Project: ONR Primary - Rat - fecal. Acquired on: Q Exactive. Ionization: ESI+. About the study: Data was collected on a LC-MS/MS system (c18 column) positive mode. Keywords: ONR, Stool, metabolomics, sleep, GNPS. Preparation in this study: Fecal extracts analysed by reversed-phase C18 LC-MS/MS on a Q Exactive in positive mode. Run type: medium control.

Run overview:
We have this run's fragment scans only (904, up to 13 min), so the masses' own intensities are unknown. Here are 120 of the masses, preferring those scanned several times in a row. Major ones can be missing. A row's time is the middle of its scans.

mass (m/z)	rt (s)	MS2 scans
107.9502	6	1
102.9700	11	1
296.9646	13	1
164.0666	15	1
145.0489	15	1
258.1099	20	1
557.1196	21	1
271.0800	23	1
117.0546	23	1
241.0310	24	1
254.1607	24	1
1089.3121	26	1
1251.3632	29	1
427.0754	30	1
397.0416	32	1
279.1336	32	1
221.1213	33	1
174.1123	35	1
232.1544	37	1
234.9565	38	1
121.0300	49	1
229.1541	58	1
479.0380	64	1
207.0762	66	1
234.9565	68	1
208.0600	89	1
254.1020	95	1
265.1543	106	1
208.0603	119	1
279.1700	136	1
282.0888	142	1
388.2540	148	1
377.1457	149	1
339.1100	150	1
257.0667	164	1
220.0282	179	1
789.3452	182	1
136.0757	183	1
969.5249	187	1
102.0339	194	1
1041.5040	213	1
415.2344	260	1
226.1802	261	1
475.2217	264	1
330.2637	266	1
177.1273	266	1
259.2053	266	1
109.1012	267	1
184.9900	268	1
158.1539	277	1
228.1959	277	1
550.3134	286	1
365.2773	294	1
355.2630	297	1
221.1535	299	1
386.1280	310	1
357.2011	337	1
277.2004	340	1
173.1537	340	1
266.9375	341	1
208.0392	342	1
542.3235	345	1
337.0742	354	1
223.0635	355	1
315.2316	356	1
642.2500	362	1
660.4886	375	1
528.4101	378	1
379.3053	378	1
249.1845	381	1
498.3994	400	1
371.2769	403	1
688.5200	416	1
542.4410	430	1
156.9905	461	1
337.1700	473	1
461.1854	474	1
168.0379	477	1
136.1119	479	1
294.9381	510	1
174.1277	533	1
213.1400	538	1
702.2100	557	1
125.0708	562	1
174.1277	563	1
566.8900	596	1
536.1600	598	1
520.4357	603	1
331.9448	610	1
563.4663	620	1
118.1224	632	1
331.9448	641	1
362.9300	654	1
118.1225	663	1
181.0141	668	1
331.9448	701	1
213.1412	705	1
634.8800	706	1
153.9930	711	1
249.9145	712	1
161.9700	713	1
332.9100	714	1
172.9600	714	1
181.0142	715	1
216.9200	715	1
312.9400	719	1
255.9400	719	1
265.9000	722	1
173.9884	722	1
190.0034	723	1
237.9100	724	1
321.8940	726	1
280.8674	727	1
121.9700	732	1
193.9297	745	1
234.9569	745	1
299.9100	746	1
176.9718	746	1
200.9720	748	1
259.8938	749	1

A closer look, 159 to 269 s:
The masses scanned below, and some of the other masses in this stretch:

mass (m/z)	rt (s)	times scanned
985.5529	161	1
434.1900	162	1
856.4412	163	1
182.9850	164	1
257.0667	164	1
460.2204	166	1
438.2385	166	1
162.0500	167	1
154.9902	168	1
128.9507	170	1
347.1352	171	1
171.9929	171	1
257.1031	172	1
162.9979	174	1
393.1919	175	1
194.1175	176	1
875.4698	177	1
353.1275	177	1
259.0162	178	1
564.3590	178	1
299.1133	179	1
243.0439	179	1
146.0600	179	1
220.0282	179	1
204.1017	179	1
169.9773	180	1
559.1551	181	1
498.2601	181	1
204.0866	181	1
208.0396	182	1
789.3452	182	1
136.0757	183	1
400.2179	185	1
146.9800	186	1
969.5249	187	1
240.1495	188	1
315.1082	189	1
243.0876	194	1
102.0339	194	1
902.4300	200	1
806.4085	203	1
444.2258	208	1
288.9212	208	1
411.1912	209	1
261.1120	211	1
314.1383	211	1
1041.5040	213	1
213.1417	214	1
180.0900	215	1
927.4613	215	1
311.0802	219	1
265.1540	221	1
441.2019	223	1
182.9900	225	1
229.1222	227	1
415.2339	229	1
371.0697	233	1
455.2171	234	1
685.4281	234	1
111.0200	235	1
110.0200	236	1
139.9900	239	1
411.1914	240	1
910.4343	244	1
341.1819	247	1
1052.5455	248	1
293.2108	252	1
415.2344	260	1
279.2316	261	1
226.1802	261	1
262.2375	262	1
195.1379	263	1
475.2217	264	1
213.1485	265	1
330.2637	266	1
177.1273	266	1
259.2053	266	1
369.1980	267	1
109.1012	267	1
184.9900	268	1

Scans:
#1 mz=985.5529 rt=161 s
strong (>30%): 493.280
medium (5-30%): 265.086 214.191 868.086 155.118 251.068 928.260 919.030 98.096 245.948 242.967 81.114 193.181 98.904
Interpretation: Likely formula C28H36N4O4 ([2M+H]+, ion C56H73N8O8+). Another ion of the same compound would help confirm this. Estimated probability 0.74.
Peak assignments: m/z 98.096 C6H12N+; m/z 155.118 C8H15N2O+; m/z 214.191 C11H24N3O+; m/z 251.068 C12H7N6O+

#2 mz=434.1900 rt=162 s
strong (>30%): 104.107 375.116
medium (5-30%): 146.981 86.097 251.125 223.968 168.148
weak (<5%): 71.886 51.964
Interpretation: A weak lead: LPC 9:1;O, C17H34NO8P, [M+Na]+. Estimated probability 0.92.
Peak assignments: m/z 86.097 C5H12N+; m/z 104.107 C5H14NO+; m/z 146.981 C2H5NaO4P+; m/z 251.125 C12H20NaO4+

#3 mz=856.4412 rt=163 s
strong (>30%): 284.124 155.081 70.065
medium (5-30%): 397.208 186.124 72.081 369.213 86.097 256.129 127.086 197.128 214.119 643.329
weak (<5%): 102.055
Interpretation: Likely formula C37H61N9O14 ([M+H]+, ion C37H62N9O14+). Estimated probability 0.98.
Peak assignments: m/z 70.065 C4H8N+; m/z 72.081 C4H10N+; m/z 86.097 C5H12N+; m/z 102.055 C4H8NO2+; m/z 127.086 C6H11N2O+; m/z 155.081 C7H11N2O2+; m/z 186.124 C8H16N3O2+; m/z 197.128 C10H17N2O2+; m/z 214.119 C9H16N3O3+; m/z 256.129 C11H18N3O4+; m/z 284.124 C12H18N3O5+; m/z 643.329 C28H47N6O11+

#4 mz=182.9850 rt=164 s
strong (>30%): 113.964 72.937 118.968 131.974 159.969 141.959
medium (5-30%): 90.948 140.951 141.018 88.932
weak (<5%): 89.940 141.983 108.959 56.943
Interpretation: Likely inorganic or metal-containing ion. Estimated probability 0.80.

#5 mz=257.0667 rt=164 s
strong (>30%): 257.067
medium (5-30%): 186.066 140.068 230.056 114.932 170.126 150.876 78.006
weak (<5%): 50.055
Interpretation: Ion formula probably C12H9N4O3+. Estimated probability 0.66.
Peak assignments: m/z 186.066 C10H8N3O+ loss of C2HNO2; m/z 230.056 C11H8N3O3+ loss of HCN; m/z 257.067 precursor
Structure candidates for C12H8N4O3 [M+H]+, most likely first: 0.11 3-phenyl-5H-pyrimido[5,4-d]pyrimidine-4,6,8-trione, O=c1[nH]c(=O)c2ncn(-c3ccccc3)c(=O)c2[nH]1; 0.05 7-(4-hydroxyphenyl)-1H-pteridine-2,4-dione, O=c1[nH]c(=O)c2ncc(-c3ccc(O)cc3)nc2[nH]1; 0.84 something else

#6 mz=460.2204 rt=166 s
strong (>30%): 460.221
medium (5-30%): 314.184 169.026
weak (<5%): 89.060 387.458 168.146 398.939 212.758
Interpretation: Likely formula C25H31N3O4 ([M+Na]+, ion C25H31N3NaO4+). Estimated probability 0.95.
Peak assignments: m/z 168.146 C7H19N3Na+; m/z 169.026 C9H6NaO2+; m/z 314.184 C16H25N3NaO2+; m/z 460.221 precursor
Structure candidates for C25H31N3O4 [M+Na]+, most likely first: 0.11 NCCCNCCCCN(C(=O)C=Cc1ccc(O)cc1)C(=O)C=Cc1ccc(O)cc1; 0.04 Dicoumaroyl Spermidine, O=C(C=Cc1ccc(O)cc1)NCCCCNCCCNC(=O)C=Cc1ccc(O)cc1; 0.85 something else

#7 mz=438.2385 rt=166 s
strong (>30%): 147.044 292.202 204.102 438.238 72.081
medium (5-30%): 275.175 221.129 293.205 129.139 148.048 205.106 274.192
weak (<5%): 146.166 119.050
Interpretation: Elutes with scan 6, and together they fit one molecule, C25H31N3O4, as [M+Na]+ there and [M+H]+ here. Level 2: Dicoumaroyl Spermidine | C25H31N3O4 | [M+H]+ | O=C(C=Cc1ccc(O)cc1)NCCCCNCCCNC(=O)C=Cc1ccc(O)cc1.
Peak assignments: m/z 72.081 C4H10N+; m/z 119.050 C8H7O+ (*C=Cc1ccc(O)cc1); m/z 129.139 C7H17N2+; m/z 146.166 C7H20N3+; m/z 147.044 C9H7O2+ coumaroyl acylium; m/z 204.102 C12H14NO2+ (*CCCNC(=O)C=Cc1ccc(O)cc1); m/z 221.129 C12H17N2O2+ (*NCCCNC(=O)C=Cc1ccc(O)cc1); m/z 274.192 C16H24N3O+; m/z 275.175 C16H23N2O2+; m/z 292.202 C16H26N3O2+; m/z 438.238 precursor

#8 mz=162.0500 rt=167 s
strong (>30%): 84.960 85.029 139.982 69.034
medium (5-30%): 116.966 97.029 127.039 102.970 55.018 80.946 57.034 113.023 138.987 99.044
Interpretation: No annotation.

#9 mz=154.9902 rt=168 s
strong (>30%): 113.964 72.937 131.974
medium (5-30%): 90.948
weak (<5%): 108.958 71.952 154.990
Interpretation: Likely inorganic or metal-containing ion. Estimated probability 0.80.

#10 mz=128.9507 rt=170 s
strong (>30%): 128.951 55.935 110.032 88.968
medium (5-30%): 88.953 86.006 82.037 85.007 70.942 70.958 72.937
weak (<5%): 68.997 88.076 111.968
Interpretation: Likely inorganic or metal-containing ion. Estimated probability 0.80.

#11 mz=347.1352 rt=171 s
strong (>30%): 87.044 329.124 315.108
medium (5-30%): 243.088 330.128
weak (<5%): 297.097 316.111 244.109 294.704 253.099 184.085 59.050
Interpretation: Likely formula C16H18N4O5 ([M+H]+, ion C16H19N4O5+). Estimated probability 0.91.
Peak assignments: m/z 87.044 C4H7O2+; m/z 243.088 C12H11N4O2+; m/z 315.108 C15H15N4O4+ loss of CH4O; m/z 329.124 C16H17N4O4+ loss of H2O

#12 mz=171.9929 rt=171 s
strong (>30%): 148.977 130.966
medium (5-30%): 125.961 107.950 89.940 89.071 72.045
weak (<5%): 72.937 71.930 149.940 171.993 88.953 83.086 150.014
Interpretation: Likely inorganic or metal-containing ion. Estimated probability 0.80.

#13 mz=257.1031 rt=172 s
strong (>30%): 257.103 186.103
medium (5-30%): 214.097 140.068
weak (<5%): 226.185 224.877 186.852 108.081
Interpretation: Likely Lumiflavin, Cc1cc2nc3c(O)nc(=O)nc-3n(C)c2cc1C (C13H12N4O2, [M+H]+). Estimated probability 0.80. Likely class: Pteridines and derivatives.
Peak assignments: m/z 108.081 C7H10N+; m/z 186.103 C11H12N3+ loss of C2HNO2; m/z 214.097 C12H12N3O+ loss of HNCO; m/z 257.103 precursor
Structure candidates for C13H12N4O2 [M+H]+, most likely first: 0.80 Lumiflavin, Cc1cc2nc3c(O)nc(=O)nc-3n(C)c2cc1C; 0.20 something else

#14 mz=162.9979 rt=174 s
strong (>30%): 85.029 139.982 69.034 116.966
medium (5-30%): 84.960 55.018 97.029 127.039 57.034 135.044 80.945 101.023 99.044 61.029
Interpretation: Likely inorganic or metal-containing ion. This scan alone may not settle the call. Estimated probability 0.78.

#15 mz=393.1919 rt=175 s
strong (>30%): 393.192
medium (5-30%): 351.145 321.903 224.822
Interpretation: Ion formula probably C22H25N4O3+. Estimated probability 0.58.
Peak assignments: m/z 351.145 C19H19N4O3+ loss of C3H6; m/z 393.192 precursor

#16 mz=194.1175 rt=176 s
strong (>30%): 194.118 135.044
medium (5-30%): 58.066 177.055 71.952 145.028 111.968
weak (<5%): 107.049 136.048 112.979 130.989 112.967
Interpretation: Likely formula C11H16NO2 ([M]+, ion C11H16NO2+). Estimated probability 0.79.
Peak assignments: m/z 58.066 C3H8N+; m/z 107.049 C7H7O+ loss of C4H9NO; m/z 135.044 C8H7O2+ loss of C3H9N; m/z 194.118 precursor
Structure candidates for C11H16NO2 [M]+, most likely first: 0.48 (4-carboxyphenyl)methyl-trimethylazanium, C[N+](C)(C)Cc1ccc(C(=O)O)cc1; 0.03 (3-carboxyphenyl)methyl-trimethylazanium, C[N+](C)(C)Cc1cccc(C(=O)O)c1; 0.49 something else

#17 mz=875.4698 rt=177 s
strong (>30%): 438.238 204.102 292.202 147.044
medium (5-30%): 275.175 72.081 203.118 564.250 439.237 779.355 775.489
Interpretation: Ion formula probably C50H63N6O8+. Estimated probability 0.67.
Peak assignments: m/z 72.081 C4H10N+; m/z 147.044 C9H7O2+; m/z 203.118 C12H15N2O+; m/z 204.102 C12H14NO2+; m/z 275.175 C16H23N2O2+; m/z 292.202 C16H26N3O2+; m/z 438.238 C25H32N3O4+; m/z 439.237 C29H31N2O2+; m/z 564.250 C34H34N3O5+; m/z 775.489 C47H63N6O4+ loss of C3O4

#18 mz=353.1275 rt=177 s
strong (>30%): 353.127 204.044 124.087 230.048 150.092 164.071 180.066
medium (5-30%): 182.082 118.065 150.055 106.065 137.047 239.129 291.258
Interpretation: Likely formula C15H20N4O4S ([M+H]+, ion C15H21N4O4S+). Estimated probability 0.86. Likely class: Benzene and substituted derivatives.
Peak assignments: m/z 106.065 C7H8N+; m/z 118.065 C8H8N+; m/z 124.087 C6H10N3+; m/z 137.047 C7H7NO2+•; m/z 150.055 C8H8NO2+; m/z 150.092 C9H12NO+; m/z 164.071 C9H10NO2+; m/z 180.066 C9H10NO3+; m/z 182.082 C9H12NO3+; m/z 230.048 C9H12NO4S+; m/z 239.129 C14H15N4+; m/z 353.127 precursor
Structure candidates for C15H20N4O4S [M+H]+, most likely first: 0.48 Cc1cc(C)nc(NS(=O)(=O)c2ccc(NCC(O)CO)cc2)n1; 0.19 Cc1cc(NS(=O)(=O)c2ccc(NCC(O)CO)cc2)nc(C)n1; 0.33 something else

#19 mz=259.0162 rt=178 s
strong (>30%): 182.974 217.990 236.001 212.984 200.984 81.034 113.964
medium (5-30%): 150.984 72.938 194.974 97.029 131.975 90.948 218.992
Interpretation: Likely inorganic or metal-containing ion. Estimated probability 0.80.

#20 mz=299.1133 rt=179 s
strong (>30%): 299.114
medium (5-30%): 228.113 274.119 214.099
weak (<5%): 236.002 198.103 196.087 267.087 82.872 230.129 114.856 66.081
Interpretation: Ion formula C15H15N4O3+; adduct and structure open. Another ion of the same compound would help confirm this. Estimated probability 0.95.
Peak assignments: m/z 196.087 C12H10N3+; m/z 198.103 C12H12N3+; m/z 228.113 C13H14N3O+ loss of C2HNO2; m/z 267.087 C14H11N4O2+ loss of CH4O; m/z 299.114 precursor

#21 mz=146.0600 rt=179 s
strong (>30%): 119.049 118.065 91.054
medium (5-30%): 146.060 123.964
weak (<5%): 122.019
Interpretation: Ion formula C9H8NO+; adduct and structure open. This scan alone may not settle the call. Estimated probability 0.97.
Peak assignments: m/z 91.054 C7H7+ loss of C2HNO; m/z 118.065 C8H8N+ loss of CO; m/z 119.049 C8H7O+ loss of HCN; m/z 146.060 precursor

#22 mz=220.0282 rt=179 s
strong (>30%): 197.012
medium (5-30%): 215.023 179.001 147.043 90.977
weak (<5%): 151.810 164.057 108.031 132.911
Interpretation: Likely metal adduct ion. Estimated probability 0.87.

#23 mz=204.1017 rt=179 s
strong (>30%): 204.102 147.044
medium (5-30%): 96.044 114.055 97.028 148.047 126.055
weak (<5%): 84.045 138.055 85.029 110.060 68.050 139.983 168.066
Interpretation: Ion formula C12H14NO2+; adduct and structure open. Estimated probability 0.99.
Peak assignments: m/z 84.045 C4H6NO+; m/z 85.029 C4H5O2+; m/z 96.044 C5H6NO+; m/z 97.028 C5H5O2+; m/z 114.055 C5H8NO2+ loss of C7H6; m/z 126.055 C6H8NO2+ loss of C6H6; m/z 138.055 C7H8NO2+ loss of C5H6; m/z 147.044 C9H7O2+ loss of C3H7N; m/z 204.102 precursor

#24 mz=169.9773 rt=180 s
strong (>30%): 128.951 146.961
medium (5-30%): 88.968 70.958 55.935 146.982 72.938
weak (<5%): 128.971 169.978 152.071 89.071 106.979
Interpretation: Likely inorganic or metal-containing ion. Estimated probability 0.80.

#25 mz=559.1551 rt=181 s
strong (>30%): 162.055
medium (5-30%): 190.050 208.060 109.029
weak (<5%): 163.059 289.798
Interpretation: Small ions: 109.029 C6H5O2+. Formula candidates: C26H27N2O12+, score 0.29.

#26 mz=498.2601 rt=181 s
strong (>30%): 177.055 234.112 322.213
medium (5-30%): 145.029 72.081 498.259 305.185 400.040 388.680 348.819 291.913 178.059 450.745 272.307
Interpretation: Tentative: Di-feruloyl-spermidine (C27H35N3O6, [M+H]+), COc1cc(C=CC(=O)NCCCCNCCCNC(=O)C=Cc2ccc(O)c(OC)c2)ccc1O, or a close isomer.
Peak assignments: m/z 145.029 C9H5O2+; m/z 177.055 C10H9O3+; m/z 234.112 C13H16NO3+; m/z 305.185 C17H25N2O3+; m/z 322.213 C17H28N3O3+; m/z 498.259 precursor

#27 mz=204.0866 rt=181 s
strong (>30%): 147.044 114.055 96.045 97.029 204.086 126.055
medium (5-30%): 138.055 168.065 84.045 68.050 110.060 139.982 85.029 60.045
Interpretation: Ion formula C8H14NO5+; adduct and structure open. Estimated probability 1.00.
Peak assignments: m/z 60.045 C2H6NO+; m/z 68.050 C4H6N+; m/z 84.045 C4H6NO+; m/z 85.029 C4H5O2+; m/z 96.045 C5H6NO+; m/z 97.029 C5H5O2+; m/z 110.060 C6H8NO+ loss of C2H6O4; m/z 114.055 C5H8NO2+ loss of C3H6O3; m/z 126.055 C6H8NO2+ loss of C2H6O3; m/z 138.055 C7H8NO2+; m/z 168.065 C8H10NO3+ loss of 2 H2O; m/z 204.086 precursor

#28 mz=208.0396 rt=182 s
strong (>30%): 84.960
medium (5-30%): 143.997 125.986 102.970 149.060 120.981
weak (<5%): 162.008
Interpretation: Reads as calcium adduct ion (CaC7H10N3O2+). Estimated probability 0.80.

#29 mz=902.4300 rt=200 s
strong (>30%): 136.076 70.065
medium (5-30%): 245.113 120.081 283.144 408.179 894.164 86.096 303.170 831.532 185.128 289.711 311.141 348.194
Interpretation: Small ions: 136.076 C8H10NO+, 120.081 C8H10N+, 86.096 C5H12N+, 70.065 C4H8N+.

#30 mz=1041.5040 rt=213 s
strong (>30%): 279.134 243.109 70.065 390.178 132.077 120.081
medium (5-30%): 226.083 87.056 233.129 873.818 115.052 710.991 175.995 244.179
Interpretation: Small ions: 87.056 C3H7N2O+, 70.065 C4H8N+.

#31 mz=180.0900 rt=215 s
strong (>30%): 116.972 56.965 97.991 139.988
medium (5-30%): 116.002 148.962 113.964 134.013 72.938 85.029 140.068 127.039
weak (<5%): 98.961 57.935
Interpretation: No annotation.

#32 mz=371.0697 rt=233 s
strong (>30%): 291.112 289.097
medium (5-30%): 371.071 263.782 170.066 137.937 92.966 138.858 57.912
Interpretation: Precursor loses SO3 to 291.112. Formula candidates: C18H15N2O5S+, score 0.22; C19H17ClN2O2P+, score 0.13.

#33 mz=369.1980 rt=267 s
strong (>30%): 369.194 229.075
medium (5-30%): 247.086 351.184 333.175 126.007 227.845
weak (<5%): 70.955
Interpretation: Likely metal adduct ion. Estimated probability 0.60.

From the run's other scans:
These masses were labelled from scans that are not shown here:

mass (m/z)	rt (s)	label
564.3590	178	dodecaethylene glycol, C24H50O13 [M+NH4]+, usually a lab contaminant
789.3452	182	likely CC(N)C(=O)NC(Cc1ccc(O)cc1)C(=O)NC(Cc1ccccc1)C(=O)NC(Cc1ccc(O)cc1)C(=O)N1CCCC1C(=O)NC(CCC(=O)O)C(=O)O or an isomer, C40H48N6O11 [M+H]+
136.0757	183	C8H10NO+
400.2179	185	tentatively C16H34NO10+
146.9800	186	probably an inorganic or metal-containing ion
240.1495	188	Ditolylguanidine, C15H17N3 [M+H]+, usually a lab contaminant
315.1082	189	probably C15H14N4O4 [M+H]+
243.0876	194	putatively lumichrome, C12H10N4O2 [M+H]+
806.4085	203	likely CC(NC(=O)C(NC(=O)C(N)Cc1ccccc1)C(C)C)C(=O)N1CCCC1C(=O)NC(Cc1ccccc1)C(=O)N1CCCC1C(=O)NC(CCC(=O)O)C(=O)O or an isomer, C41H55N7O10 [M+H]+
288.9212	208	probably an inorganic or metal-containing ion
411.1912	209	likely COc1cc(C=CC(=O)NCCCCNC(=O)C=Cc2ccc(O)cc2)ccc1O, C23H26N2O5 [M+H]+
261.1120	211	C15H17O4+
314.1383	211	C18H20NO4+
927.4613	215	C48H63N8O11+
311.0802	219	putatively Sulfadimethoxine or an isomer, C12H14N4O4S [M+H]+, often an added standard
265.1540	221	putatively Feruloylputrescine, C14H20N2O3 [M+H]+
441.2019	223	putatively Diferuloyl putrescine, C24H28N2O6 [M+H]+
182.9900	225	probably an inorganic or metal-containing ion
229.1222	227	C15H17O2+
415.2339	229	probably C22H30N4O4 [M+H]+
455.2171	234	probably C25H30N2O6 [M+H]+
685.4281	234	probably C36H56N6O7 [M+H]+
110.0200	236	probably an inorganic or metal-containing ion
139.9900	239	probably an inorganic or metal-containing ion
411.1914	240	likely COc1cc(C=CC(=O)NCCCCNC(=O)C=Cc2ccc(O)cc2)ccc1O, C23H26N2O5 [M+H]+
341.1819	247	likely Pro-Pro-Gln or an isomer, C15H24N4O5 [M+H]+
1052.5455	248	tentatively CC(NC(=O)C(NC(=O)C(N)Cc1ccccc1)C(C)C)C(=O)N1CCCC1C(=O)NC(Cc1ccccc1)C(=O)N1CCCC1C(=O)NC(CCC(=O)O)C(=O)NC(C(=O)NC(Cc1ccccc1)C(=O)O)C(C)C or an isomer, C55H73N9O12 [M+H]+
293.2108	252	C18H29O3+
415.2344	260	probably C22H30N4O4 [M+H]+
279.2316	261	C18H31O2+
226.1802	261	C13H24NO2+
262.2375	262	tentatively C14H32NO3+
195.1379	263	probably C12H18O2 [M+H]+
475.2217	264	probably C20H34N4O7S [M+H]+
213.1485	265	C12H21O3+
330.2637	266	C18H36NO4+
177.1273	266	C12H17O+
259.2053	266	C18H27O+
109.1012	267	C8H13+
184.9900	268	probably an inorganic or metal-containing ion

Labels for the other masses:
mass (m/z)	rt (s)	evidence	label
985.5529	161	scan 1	probably C28H36N4O4 [2M+H]+
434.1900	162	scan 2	tentatively LPC 9:1;O, C17H34NO8P [M+Na]+
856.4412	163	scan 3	probably C37H61N9O14 [M+H]+
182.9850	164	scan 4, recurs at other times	probably an inorganic or metal-containing ion (perhaps background, or a peak's tail)
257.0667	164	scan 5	tentatively C12H9N4O3+
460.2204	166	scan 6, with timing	probably [M+Na]+ of the molecule that gives 438.2385 (putatively Dicoumaroyl Spermidine)
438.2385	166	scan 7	putatively Dicoumaroyl Spermidine, C25H31N3O4 [M+H]+
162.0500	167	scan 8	unassigned
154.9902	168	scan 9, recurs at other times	probably an inorganic or metal-containing ion (perhaps background, or a peak's tail)
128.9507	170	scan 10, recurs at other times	probably an inorganic or metal-containing ion (perhaps background, or a peak's tail)
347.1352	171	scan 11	probably C16H18N4O5 [M+H]+
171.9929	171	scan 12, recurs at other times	probably an inorganic or metal-containing ion (perhaps background, or a peak's tail)
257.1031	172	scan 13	likely Lumiflavin, C13H12N4O2 [M+H]+
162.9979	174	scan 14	probably an inorganic or metal-containing ion
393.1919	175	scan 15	tentatively C22H25N4O3+
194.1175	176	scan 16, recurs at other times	probably C11H16NO2 [M]+ (perhaps background, or a peak's tail)
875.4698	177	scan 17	tentatively C50H63N6O8+
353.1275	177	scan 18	probably C15H20N4O4S [M+H]+
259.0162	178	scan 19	probably an inorganic or metal-containing ion
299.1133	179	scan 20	probably C15H15N4O3+
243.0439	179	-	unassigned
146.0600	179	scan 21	probably C9H8NO+
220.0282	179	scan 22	probably a metal adduct ion
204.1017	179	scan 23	C12H14NO2+
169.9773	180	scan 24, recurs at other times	probably an inorganic or metal-containing ion (perhaps background, or a peak's tail)
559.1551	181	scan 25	unassigned
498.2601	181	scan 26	tentatively Di-feruloyl-spermidine or an isomer, C27H35N3O6 [M+H]+
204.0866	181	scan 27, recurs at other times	C8H14NO5+ (perhaps background, or a peak's tail)
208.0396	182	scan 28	probably a calcium adduct ion
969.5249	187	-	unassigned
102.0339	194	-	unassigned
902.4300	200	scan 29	unassigned
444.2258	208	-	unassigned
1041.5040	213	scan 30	unassigned
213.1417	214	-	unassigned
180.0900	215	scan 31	unassigned
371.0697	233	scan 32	unassigned
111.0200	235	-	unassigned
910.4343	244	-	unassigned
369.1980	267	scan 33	probably a metal adduct ion

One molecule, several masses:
- At 166 s, 2 masses probably come from one molecule, putatively Dicoumaroyl Spermidine (C25H31N3O4): 438.2385 [M+H]+ and 460.2204 [M+Na]+.